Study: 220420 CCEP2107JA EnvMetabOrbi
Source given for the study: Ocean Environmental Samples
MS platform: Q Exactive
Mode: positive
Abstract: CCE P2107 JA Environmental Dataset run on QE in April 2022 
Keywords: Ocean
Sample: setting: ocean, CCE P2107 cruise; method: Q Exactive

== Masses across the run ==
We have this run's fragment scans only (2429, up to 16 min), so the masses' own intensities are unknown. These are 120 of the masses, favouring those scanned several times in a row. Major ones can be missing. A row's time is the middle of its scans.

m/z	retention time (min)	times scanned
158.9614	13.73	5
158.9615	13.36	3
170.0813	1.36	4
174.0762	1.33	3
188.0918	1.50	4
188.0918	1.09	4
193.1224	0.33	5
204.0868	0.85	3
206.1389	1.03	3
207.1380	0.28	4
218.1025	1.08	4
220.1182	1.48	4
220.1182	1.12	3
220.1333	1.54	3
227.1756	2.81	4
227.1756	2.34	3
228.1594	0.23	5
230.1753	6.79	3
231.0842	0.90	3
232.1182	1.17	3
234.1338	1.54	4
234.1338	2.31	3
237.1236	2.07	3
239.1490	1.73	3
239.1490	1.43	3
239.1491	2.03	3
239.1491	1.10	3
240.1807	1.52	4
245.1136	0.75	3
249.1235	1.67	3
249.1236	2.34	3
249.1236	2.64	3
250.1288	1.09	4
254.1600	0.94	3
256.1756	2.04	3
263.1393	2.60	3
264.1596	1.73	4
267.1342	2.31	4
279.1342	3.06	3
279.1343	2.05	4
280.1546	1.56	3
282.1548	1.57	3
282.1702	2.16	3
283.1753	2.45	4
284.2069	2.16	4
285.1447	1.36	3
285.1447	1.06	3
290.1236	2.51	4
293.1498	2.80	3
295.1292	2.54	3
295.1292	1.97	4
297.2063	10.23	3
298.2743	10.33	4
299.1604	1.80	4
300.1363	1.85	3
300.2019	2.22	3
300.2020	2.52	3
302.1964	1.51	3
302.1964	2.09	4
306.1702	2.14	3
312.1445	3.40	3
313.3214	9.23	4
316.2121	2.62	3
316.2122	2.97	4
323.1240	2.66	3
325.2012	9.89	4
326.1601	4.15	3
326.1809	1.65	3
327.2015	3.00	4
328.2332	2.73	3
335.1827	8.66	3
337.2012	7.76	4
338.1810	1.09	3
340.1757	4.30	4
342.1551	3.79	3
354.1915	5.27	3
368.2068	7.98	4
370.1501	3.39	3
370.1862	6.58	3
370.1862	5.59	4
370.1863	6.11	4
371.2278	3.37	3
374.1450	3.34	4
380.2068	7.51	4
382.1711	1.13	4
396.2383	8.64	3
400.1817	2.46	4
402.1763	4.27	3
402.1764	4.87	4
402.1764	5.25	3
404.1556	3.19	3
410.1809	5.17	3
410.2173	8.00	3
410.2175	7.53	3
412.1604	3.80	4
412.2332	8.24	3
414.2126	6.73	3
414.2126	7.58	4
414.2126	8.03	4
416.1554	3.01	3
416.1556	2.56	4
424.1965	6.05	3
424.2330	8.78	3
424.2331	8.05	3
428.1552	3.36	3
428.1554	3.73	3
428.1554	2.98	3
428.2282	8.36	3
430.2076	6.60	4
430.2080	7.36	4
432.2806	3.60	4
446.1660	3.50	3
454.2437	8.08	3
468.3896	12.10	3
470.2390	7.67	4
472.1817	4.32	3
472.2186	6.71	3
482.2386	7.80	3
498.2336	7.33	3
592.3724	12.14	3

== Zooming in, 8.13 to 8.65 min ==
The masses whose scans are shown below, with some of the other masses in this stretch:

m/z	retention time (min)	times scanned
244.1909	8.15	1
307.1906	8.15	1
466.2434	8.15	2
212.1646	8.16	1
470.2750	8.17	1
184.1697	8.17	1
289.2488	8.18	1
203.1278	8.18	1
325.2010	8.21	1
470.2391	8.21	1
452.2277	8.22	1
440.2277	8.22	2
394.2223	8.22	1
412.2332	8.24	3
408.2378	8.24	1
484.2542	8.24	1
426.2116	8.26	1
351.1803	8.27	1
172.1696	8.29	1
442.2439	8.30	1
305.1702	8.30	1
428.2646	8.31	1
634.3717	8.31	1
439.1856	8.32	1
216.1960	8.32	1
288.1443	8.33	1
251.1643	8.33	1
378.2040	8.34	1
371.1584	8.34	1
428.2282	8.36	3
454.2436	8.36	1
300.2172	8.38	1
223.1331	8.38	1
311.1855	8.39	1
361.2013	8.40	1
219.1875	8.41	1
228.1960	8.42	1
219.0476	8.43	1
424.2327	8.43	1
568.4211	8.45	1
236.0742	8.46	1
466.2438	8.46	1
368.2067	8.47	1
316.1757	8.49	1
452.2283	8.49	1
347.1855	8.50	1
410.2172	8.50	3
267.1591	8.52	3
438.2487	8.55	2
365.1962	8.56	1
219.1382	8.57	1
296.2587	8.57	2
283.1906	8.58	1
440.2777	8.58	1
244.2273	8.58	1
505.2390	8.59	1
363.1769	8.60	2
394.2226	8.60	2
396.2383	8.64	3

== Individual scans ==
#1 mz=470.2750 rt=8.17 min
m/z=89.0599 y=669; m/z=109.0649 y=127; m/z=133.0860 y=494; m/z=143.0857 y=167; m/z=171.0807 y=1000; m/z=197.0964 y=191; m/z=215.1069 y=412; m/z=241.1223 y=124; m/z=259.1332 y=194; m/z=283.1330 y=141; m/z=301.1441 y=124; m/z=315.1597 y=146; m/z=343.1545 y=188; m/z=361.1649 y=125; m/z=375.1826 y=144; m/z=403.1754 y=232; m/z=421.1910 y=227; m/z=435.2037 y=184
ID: Tentative composition C24H40NO8+. Confidence 0.88.
Fragment ions: 89.0599: C4H9O2+; 109.0649: C7H9O+; 133.0860: C6H13O3+; 143.0857: C11H11+; 171.0807: C12H11O+; 197.0964: C14H13O+; 215.1069: C14H15O2+; 241.1223: C16H17O2+

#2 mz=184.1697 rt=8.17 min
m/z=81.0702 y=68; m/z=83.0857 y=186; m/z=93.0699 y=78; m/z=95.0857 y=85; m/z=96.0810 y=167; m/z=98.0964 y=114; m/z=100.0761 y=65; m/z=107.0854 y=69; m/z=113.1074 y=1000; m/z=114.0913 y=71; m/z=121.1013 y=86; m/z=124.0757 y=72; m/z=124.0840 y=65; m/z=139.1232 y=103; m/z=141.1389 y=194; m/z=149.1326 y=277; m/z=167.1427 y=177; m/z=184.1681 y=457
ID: The ion is C11H22NO+.

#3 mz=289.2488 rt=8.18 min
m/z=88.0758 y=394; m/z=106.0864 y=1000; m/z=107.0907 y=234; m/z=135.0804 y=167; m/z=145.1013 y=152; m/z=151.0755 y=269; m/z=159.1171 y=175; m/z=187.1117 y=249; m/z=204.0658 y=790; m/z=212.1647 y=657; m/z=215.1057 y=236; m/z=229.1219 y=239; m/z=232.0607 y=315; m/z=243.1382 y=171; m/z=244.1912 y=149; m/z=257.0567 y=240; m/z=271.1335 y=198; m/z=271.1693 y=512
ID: Ion C15H33N2O3+, likely [M+NH4]+ of C15H29NO3; structure open.

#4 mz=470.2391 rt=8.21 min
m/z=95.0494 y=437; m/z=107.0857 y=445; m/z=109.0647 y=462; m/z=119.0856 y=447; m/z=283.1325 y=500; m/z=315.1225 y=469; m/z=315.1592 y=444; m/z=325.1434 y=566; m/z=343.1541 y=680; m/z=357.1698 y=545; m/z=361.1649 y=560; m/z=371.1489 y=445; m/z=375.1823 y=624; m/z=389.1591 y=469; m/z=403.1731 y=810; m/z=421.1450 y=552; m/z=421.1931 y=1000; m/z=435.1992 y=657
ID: Ion C23H36NO9+, likely [M+NH4]+ of C23H32O9; structure open. Confidence 0.94.
Fragment ions: 95.0494: C6H7O+; 107.0857: C8H11+; 109.0647: C7H9O+; 119.0856: C9H11+; 325.1434: C20H21O4+; 343.1541: C20H23O5+; 357.1698: C21H25O5+; 361.1649: C20H25O6+; 371.1489: C21H23O6+; 389.1591: C21H25O7+

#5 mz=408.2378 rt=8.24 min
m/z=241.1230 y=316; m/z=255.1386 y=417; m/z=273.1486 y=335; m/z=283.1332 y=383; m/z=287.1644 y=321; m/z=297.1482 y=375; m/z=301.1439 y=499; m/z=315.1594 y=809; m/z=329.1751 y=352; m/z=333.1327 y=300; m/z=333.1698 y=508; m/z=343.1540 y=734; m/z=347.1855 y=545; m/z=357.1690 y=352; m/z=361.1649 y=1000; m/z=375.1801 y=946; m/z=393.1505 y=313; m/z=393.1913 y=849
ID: Tentative composition C22H34NO6+. Much of the strong signal is not assigned to this ion.

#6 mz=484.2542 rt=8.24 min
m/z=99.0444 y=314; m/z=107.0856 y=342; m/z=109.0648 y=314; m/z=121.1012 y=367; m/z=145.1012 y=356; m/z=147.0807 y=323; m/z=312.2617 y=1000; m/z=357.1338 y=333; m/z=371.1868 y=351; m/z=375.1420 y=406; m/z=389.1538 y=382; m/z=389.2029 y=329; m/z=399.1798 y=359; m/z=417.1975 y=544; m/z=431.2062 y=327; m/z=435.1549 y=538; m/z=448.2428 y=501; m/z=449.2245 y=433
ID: Tentative composition C24H38NO9+.

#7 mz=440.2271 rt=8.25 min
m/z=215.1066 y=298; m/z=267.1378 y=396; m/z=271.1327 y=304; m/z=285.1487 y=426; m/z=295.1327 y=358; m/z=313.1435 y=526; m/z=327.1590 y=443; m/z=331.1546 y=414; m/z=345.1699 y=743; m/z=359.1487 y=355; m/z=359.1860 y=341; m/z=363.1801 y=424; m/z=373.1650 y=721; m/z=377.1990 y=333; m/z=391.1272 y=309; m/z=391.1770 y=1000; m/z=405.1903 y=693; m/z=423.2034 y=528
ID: Ion C22H34NO8+, likely [M+NH4]+ of C22H30O8; structure open. Confidence 0.95.
Fragment ions: 215.1066: C14H15O2+; 295.1327: C19H19O3+; 313.1435: C19H21O4+; 327.1590: C20H23O4+; 331.1546: C19H23O5+; 345.1699: C20H25O5+; 359.1487: C20H23O6+; 359.1860: C21H27O5+; 363.1801: C20H27O6+; 373.1650: C21H25O6+; 405.1903: C22H29O7+

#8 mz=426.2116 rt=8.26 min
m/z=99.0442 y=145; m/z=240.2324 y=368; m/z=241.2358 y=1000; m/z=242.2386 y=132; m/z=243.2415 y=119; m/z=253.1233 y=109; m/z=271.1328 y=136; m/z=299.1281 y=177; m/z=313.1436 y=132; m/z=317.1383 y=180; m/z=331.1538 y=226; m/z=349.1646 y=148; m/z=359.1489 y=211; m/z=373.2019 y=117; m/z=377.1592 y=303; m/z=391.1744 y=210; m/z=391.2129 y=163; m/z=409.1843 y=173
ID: Tentative composition C21H32NO8+. A better scan would help confirm this.

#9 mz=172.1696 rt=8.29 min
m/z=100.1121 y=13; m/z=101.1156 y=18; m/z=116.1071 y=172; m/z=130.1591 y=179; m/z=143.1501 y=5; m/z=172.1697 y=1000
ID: Ion C10H22NO+, likely [M+H]+ of C10H21NO; structure open. Confidence 0.92. Class: Carboxylic acids and derivatives.
Possible structures for C10H21NO [M+H]+ (probability): 0.26 N,N-Dibutylacetamide, CCCCN(CCCC)C(C)=O; 0.74 other
Fragment ions: 100.1121: C6H14N+; 116.1071: C6H14NO+; 130.1591: C8H20N+; 172.1697: C10H22NO+ precursor

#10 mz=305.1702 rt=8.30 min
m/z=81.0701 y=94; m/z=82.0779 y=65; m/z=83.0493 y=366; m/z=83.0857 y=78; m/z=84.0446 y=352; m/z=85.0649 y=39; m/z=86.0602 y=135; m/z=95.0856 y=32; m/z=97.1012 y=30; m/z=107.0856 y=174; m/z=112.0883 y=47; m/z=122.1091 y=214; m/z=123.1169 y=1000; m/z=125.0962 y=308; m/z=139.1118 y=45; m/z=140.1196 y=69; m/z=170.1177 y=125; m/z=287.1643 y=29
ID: Candidate ion formulas, none certain: C13H25N2O6+, score 0.68. Top candidate: [M+H]+ of C13H24N2O6. If C13H25N2O6+: assigned product ions: 170.1177 C9H16NO2+, 139.1118 C9H15O+, 125.0962 C8H13O+, 123.1169 C9H15+, 107.0856 C8H11+, 86.0602 C4H8NO+, 84.0446 C4H6NO+, 83.0857 C6H11+, 83.0493 C5H7O+, 81.0701 C6H9+.

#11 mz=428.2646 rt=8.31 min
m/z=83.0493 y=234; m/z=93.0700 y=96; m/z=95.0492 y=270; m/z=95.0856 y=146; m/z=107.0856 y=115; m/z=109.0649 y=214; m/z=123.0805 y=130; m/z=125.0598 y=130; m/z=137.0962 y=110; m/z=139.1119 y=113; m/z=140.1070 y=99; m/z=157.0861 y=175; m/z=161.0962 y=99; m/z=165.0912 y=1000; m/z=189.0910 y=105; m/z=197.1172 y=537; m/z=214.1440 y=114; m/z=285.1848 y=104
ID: Ion C22H38NO7+, likely [M+H]+ of C22H37NO7; structure open. Confidence 0.89.
Fragment ions: 83.0493: C5H7O+; 93.0700: C7H9+; 95.0492: C6H7O+; 95.0856: C7H11+; 107.0856: C8H11+; 109.0649: C7H9O+; 123.0805: C8H11O+; 125.0598: C7H9O2+; 137.0962: C9H13O+; 139.1119: C9H15O+; 140.1070: C8H14NO+; 157.0861: C8H13O3+; 161.0962: C11H13O+; 165.0912: C10H13O2+; 189.0910: C12H13O2+; 197.1172: C11H17O3+; 214.1440: C11H20NO3+; 285.1848: C19H25O2+

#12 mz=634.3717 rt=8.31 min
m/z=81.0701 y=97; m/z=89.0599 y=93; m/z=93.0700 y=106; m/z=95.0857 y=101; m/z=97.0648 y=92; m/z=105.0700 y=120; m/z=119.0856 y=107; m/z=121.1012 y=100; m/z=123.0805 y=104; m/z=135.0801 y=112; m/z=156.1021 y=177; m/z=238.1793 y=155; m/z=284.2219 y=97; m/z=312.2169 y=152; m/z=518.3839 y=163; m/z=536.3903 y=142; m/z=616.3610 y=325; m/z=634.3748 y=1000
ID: Mass differences fit H2O to 616.3610. Low-mass fragments fit 156.1021 C8H14NO2+, 123.0805 C8H11O+, 121.1012 C9H13+, 119.0856 C9H11+, 105.0700 C8H9+, 97.0648 C6H9O+, 95.0857 C7H11+, 93.0700 C7H9+, 89.0599 C4H9O2+, 81.0701 C6H9+.

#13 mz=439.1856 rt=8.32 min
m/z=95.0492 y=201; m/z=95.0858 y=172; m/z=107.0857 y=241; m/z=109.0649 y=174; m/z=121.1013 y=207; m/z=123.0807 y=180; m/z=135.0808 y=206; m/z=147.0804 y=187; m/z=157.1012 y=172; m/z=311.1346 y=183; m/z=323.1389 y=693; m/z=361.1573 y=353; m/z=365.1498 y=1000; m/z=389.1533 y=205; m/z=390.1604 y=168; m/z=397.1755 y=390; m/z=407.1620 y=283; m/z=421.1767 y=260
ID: Ion C24H27N2O6+, likely [M+H]+ of C24H26N2O6; structure open. A better scan would help confirm this. Confidence 0.82.
Fragment ions: 95.0492: C6H7O+; 95.0858: C7H11+; 107.0857: C8H11+; 109.0649: C7H9O+; 121.1013: C9H13+; 123.0807: C8H11O+; 135.0808: C9H11O+; 147.0804: C10H11O+; 157.1012: C12H13+; 323.1389: C19H19N2O3+; 365.1498: C21H21N2O4+; 397.1755: C22H25N2O5+; 421.1767: C24H25N2O5+

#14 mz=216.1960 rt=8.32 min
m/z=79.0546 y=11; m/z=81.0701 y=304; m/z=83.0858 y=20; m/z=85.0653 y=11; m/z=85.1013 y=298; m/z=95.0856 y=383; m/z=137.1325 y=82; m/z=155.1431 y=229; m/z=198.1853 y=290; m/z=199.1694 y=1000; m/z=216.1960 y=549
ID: [M+H]+ of C12H25NO2; a weak lead is NAE 10:0, CCCCCCCCCC(=O)NCCO or something close to it. Confidence 0.50. Class: Organonitrogen compounds.
Possible structures for C12H25NO2 [M+H]+ (probability): 0.39 NAE 10:0, CCCCCCCCCC(=O)NCCO; 0.07 2-aminoethyl decanoate, CCCCCCCCCC(=O)OCCN; 0.54 other
Fragment ions: 81.0701: C6H9+; 85.1013: C6H13+; 95.0856: C7H11+; 137.1325: C10H17+; 155.1431: C10H19O+; 198.1853: C12H24NO+; 199.1694: C12H23O2+; 216.1960: C12H26NO2+ precursor

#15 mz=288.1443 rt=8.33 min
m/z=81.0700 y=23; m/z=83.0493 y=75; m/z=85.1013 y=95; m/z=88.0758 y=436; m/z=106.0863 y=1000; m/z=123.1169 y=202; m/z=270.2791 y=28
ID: Level 4: C13H22NO6+.
Fragment ions: 83.0493: C5H7O+; 85.1013: C6H13+; 88.0758: C4H10NO+; 106.0863: C4H12NO2+; 123.1169: C9H15+

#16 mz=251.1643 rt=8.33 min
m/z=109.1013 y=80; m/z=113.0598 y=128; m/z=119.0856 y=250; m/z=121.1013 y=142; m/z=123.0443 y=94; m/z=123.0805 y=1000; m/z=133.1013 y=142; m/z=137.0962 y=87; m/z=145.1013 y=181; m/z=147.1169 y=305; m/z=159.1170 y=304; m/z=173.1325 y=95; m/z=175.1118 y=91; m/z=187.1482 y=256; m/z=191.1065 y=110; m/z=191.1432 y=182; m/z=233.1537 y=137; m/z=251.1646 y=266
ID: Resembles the [M+H]+ spectrum of Damsin (C=C1C(=O)OC2C1CCC(C)C1CCC(=O)C12C, m/z 249.1485); the precursor differs by +H2. (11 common, 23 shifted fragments) That gives C15H22O3 ([M+H]+). The scaffold is a hypothesis.
Fragment ions: 109.1013: C8H13+; 119.0856: C9H11+; 121.1013: C9H13+; 123.0805: C8H11O+; 133.1013: C10H13+; 137.0962: C9H13O+; 145.1013: C11H13+; 147.1169: C11H15+; 159.1170: C12H15+; 173.1325: C13H17+; 175.1118: C12H15O+; 187.1482: C14H19+; 191.1065: C12H15O2+; 191.1432: C13H19O+; 233.1537: C15H21O2+; 251.1646: C15H23O3+ precursor

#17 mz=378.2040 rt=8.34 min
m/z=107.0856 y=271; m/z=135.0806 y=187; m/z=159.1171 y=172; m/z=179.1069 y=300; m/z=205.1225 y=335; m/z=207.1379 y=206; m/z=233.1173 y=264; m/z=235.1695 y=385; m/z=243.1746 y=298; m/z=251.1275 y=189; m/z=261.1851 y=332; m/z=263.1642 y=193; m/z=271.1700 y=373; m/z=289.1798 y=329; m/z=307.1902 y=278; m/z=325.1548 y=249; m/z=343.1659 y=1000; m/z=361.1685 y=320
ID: Tentative composition C18H33ClNO5+. Confidence 0.76.
Fragment ions: 107.0856: C8H11+; 135.0806: C9H11O+; 159.1171: C12H15+; 179.1069: C11H15O2+; 205.1225: C13H17O2+; 207.1379: C13H19O2+; 235.1695: C15H23O2+; 243.1746: C17H23O+; 261.1851: C17H25O2+; 263.1642: C16H23O3+

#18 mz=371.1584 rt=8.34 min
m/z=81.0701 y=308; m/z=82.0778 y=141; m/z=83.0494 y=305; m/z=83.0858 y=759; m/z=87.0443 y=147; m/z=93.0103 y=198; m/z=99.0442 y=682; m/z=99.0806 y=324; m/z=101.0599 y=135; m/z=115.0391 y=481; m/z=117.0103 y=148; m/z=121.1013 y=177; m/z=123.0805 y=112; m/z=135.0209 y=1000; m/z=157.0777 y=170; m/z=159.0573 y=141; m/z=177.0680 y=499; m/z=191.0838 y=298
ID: Low-mass fragments fit 123.0805 C8H11O+, 121.1013 C9H13+, 115.0391 C5H7O3+, 101.0599 C5H9O2+, 99.0806 C6H11O+, 99.0442 C5H7O2+, 87.0443 C4H7O2+, 83.0858 C6H11+, 83.0494 C5H7O+, 81.0701 C6H9+.

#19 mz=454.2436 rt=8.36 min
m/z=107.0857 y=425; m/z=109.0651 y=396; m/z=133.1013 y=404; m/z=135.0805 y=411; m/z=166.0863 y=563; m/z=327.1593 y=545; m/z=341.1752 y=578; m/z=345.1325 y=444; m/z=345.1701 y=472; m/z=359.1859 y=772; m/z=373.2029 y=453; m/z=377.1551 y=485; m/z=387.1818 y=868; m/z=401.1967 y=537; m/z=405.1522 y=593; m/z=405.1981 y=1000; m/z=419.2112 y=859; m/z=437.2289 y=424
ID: The ion is C23H36NO8+. Confidence 1.00.
Fragment ions: 107.0857: C8H11+; 109.0651: C7H9O+; 133.1013: C10H13+; 135.0805: C9H11O+; 166.0863: C9H12NO2+; 327.1593: C20H23O4+; 341.1752: C21H25O4+; 345.1701: C20H25O5+; 359.1859: C21H27O5+; 401.1967: C23H29O6+

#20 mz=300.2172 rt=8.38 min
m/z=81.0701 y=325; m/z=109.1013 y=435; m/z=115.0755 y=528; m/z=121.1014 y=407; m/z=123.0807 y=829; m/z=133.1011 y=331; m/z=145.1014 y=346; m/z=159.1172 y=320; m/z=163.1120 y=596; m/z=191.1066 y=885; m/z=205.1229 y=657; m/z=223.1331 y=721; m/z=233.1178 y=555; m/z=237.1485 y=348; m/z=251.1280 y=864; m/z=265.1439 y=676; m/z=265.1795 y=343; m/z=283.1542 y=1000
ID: Tentative composition C16H30NO4+. Another ion of the same compound would help confirm this. Confidence 0.83.
Fragment ions: 81.0701: C6H9+; 109.1013: C8H13+; 115.0755: C6H11O2+; 121.1014: C9H13+; 123.0807: C8H11O+; 133.1011: C10H13+; 145.1014: C11H13+; 159.1172: C12H15+; 163.1120: C11H15O+; 205.1229: C13H17O2+; 223.1331: C13H19O3+; 237.1485: C14H21O3+; 265.1795: C16H25O3+

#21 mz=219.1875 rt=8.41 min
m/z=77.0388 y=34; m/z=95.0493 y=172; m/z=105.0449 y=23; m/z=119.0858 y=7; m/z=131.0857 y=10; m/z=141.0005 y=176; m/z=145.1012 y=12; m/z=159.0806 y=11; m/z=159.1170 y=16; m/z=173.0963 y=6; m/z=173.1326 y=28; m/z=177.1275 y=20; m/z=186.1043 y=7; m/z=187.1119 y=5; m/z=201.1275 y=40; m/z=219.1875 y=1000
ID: Low-mass fragments fit 173.1326 C13H17+, 159.1170 C12H15+, 145.1012 C11H13+, 131.0857 C10H11+, 105.0449 C6H5N2+, 77.0388 C6H5+.

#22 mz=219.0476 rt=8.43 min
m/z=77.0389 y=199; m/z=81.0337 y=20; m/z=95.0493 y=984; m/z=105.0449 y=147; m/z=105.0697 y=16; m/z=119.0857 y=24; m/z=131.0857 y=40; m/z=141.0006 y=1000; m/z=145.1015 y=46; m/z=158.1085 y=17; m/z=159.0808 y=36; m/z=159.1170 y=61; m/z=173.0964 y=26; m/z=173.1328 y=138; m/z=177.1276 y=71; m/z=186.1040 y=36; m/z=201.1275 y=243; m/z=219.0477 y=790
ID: Diphenylsulfone, O=S(=O)(c1ccccc1)c1ccccc1; C12H10O2S, [M+H]+. No standard was run. Confidence 0.92. Class: Benzene and substituted derivatives.
Possible structures for C12H10O2S [M+H]+ (probability): 0.92 Diphenylsulfone, O=S(=O)(c1ccccc1)c1ccccc1; 0.08 other
Fragment ions: 77.0389: C6H5+ phenyl; 95.0493: C6H7O+; 141.0006: C6H5O2S+ (piece *S(=O)(=O)c1ccccc1); 219.0477: C12H11O2S+ precursor

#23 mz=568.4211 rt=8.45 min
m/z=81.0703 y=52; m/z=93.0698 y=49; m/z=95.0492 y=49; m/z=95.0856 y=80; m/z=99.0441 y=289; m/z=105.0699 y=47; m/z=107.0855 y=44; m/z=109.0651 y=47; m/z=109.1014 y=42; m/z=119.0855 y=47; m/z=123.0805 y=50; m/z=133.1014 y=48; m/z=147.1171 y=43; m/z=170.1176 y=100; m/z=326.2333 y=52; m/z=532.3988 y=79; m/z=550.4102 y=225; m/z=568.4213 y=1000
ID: The ion is C32H58NO7+. Confidence 0.97.
Fragment ions: 81.0703: C6H9+; 93.0698: C7H9+; 95.0492: C6H7O+; 95.0856: C7H11+; 99.0441: C5H7O2+; 105.0699: C8H9+; 107.0855: C8H11+; 109.0651: C7H9O+; 109.1014: C8H13+; 119.0855: C9H11+; 123.0805: C8H11O+; 133.1014: C10H13+; 147.1171: C11H15+; 170.1176: C9H16NO2+; 326.2333: C18H32NO4+; 532.3988: C32H54NO5+; 550.4102: C32H56NO6+; 568.4213: C32H58NO7+ precursor

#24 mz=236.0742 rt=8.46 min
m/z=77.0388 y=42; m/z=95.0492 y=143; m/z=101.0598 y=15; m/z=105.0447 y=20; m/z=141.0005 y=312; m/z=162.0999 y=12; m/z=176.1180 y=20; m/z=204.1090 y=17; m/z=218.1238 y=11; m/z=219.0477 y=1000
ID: Appears at about the same time as scan 22, and the two masses fit one molecule, C12H10O2S, as [M+H]+ there and [M+NH4]+ here. Diphenylsulfone, O=S(=O)(c1ccccc1)c1ccccc1; C12H10O2S, [M+NH4]+. No standard was run. Confidence 0.95. Class: Benzene and substituted derivatives.
Possible structures for C12H10O2S [M+NH4]+ (probability): 0.95 Diphenylsulfone, O=S(=O)(c1ccccc1)c1ccccc1; 0.05 other
Fragment ions: 77.0388: C6H5+ phenyl; 95.0492: C6H7O+; 141.0005: C6H5O2S+ (piece *S(=O)(=O)c1ccccc1); 219.0477: C12H11O2S+

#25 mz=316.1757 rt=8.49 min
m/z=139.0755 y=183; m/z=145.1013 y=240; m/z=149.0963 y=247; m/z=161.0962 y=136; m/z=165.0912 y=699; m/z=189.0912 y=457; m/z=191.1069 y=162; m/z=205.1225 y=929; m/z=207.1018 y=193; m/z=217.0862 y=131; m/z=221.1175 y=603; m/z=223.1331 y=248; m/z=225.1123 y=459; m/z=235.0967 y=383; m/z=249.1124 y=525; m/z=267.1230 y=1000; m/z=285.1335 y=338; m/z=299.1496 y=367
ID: Ion C15H26NO6+, likely [M+NH4]+ of C15H22O6; structure open. Confidence 0.99.
Fragment ions: 139.0755: C8H11O2+; 145.1013: C11H13+; 149.0963: C10H13O+; 161.0962: C11H13O+; 165.0912: C10H13O2+; 189.0912: C12H13O2+; 191.1069: C12H15O2+; 205.1225: C13H17O2+; 207.1018: C12H15O3+; 217.0862: C13H13O3+; 221.1175: C13H17O3+; 223.1331: C13H19O3+; 225.1123: C12H17O4+; 235.0967: C13H15O4+; 249.1124: C14H17O4+; 267.1230: C14H19O5+; 285.1335: C14H21O6+; 299.1496: C15H23O6+

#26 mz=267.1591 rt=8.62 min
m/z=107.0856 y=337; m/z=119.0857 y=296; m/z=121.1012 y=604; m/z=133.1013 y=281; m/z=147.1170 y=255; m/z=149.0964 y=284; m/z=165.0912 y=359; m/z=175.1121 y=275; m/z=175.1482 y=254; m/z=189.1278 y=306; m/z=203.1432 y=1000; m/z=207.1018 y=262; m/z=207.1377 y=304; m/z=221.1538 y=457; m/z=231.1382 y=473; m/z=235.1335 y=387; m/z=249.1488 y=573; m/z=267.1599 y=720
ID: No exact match. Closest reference: Damsin, C=C1C(=O)OC2C1CCC(C)C1CCC(=O)C12C ([M+H]+ 249.1485), shifted by +18.0106 (+H2O). (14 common, 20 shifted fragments) Ion formula C15H23O4+. Treat the relationship as a lead only.
Fragment ions: 107.0856: C8H11+; 119.0857: C9H11+; 121.1012: C9H13+; 133.1013: C10H13+; 147.1170: C11H15+; 149.0964: C10H13O+; 165.0912: C10H13O2+; 175.1121: C12H15O+; 175.1482: C13H19+; 189.1278: C13H17O+; 203.1432: C14H19O+; 207.1018: C12H15O3+; 207.1377: C13H19O2+; 221.1538: C14H21O2+; 231.1382: C15H19O2+; 249.1488: C15H21O3+; 267.1599: C15H23O4+ precursor

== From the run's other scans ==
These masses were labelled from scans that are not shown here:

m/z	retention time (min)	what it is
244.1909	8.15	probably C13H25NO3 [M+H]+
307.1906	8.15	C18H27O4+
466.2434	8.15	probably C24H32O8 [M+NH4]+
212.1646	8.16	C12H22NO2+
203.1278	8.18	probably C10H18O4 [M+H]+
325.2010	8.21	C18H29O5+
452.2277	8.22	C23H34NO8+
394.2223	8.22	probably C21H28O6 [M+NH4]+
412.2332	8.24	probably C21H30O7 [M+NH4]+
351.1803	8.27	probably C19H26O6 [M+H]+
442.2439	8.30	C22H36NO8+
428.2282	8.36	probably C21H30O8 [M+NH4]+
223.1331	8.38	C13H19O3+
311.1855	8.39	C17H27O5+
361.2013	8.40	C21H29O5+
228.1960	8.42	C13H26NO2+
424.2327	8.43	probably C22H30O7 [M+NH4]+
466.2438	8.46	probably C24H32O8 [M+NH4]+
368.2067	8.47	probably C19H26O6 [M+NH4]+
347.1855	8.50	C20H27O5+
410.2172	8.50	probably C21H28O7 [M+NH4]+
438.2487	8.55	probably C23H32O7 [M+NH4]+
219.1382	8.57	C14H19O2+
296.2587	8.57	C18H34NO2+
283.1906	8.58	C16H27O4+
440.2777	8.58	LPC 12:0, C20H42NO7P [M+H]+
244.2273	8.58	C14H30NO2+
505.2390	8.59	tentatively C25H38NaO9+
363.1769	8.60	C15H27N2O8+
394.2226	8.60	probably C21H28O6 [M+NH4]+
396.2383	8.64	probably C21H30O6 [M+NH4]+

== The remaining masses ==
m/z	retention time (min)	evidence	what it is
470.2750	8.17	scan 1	tentatively C24H40NO8+
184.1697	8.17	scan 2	probably C11H22NO+
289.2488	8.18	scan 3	probably C15H29NO3 [M+NH4]+
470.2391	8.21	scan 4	probably C23H32O9 [M+NH4]+
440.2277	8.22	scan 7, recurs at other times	probably C22H30O8 [M+NH4]+ (perhaps background, or a peak's tail)
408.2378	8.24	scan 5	tentatively C22H34NO6+ (the spectrum may be mixed)
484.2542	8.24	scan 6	tentatively C24H38NO9+
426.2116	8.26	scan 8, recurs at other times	tentatively C21H32NO8+ (perhaps background, or a peak's tail)
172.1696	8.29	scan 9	probably C10H21NO [M+H]+
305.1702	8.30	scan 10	unlabelled
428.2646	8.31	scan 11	probably C22H37NO7 [M+H]+
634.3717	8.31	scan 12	unlabelled
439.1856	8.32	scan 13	probably C24H26N2O6 [M+H]+
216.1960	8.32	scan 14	tentatively NAE 10:0 or an isomer, C12H25NO2 [M+H]+
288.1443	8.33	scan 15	C13H22NO6+
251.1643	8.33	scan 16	probably C15H22O3 [M+H]+
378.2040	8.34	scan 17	tentatively C18H33ClNO5+
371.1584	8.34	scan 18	unlabelled
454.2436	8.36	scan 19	C23H36NO8+
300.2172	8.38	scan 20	tentatively C16H30NO4+
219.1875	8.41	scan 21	unlabelled
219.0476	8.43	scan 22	Diphenylsulfone, C12H10O2S [M+H]+, usually a lab contaminant
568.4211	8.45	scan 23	C32H58NO7+
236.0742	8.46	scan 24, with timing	probably [M+NH4]+ of the molecule that gives 219.0476 (Diphenylsulfone), usually a lab contaminant
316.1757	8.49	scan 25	probably C15H22O6 [M+NH4]+
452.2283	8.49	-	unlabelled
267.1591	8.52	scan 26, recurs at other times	C15H23O4+ (perhaps background, or a peak's tail)
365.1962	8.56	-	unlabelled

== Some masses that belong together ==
- At 8.43 min, 2 masses probably come from one molecule, Diphenylsulfone (C12H10O2S), usually a lab contaminant: 219.0476 [M+H]+ and 236.0742 [M+NH4]+.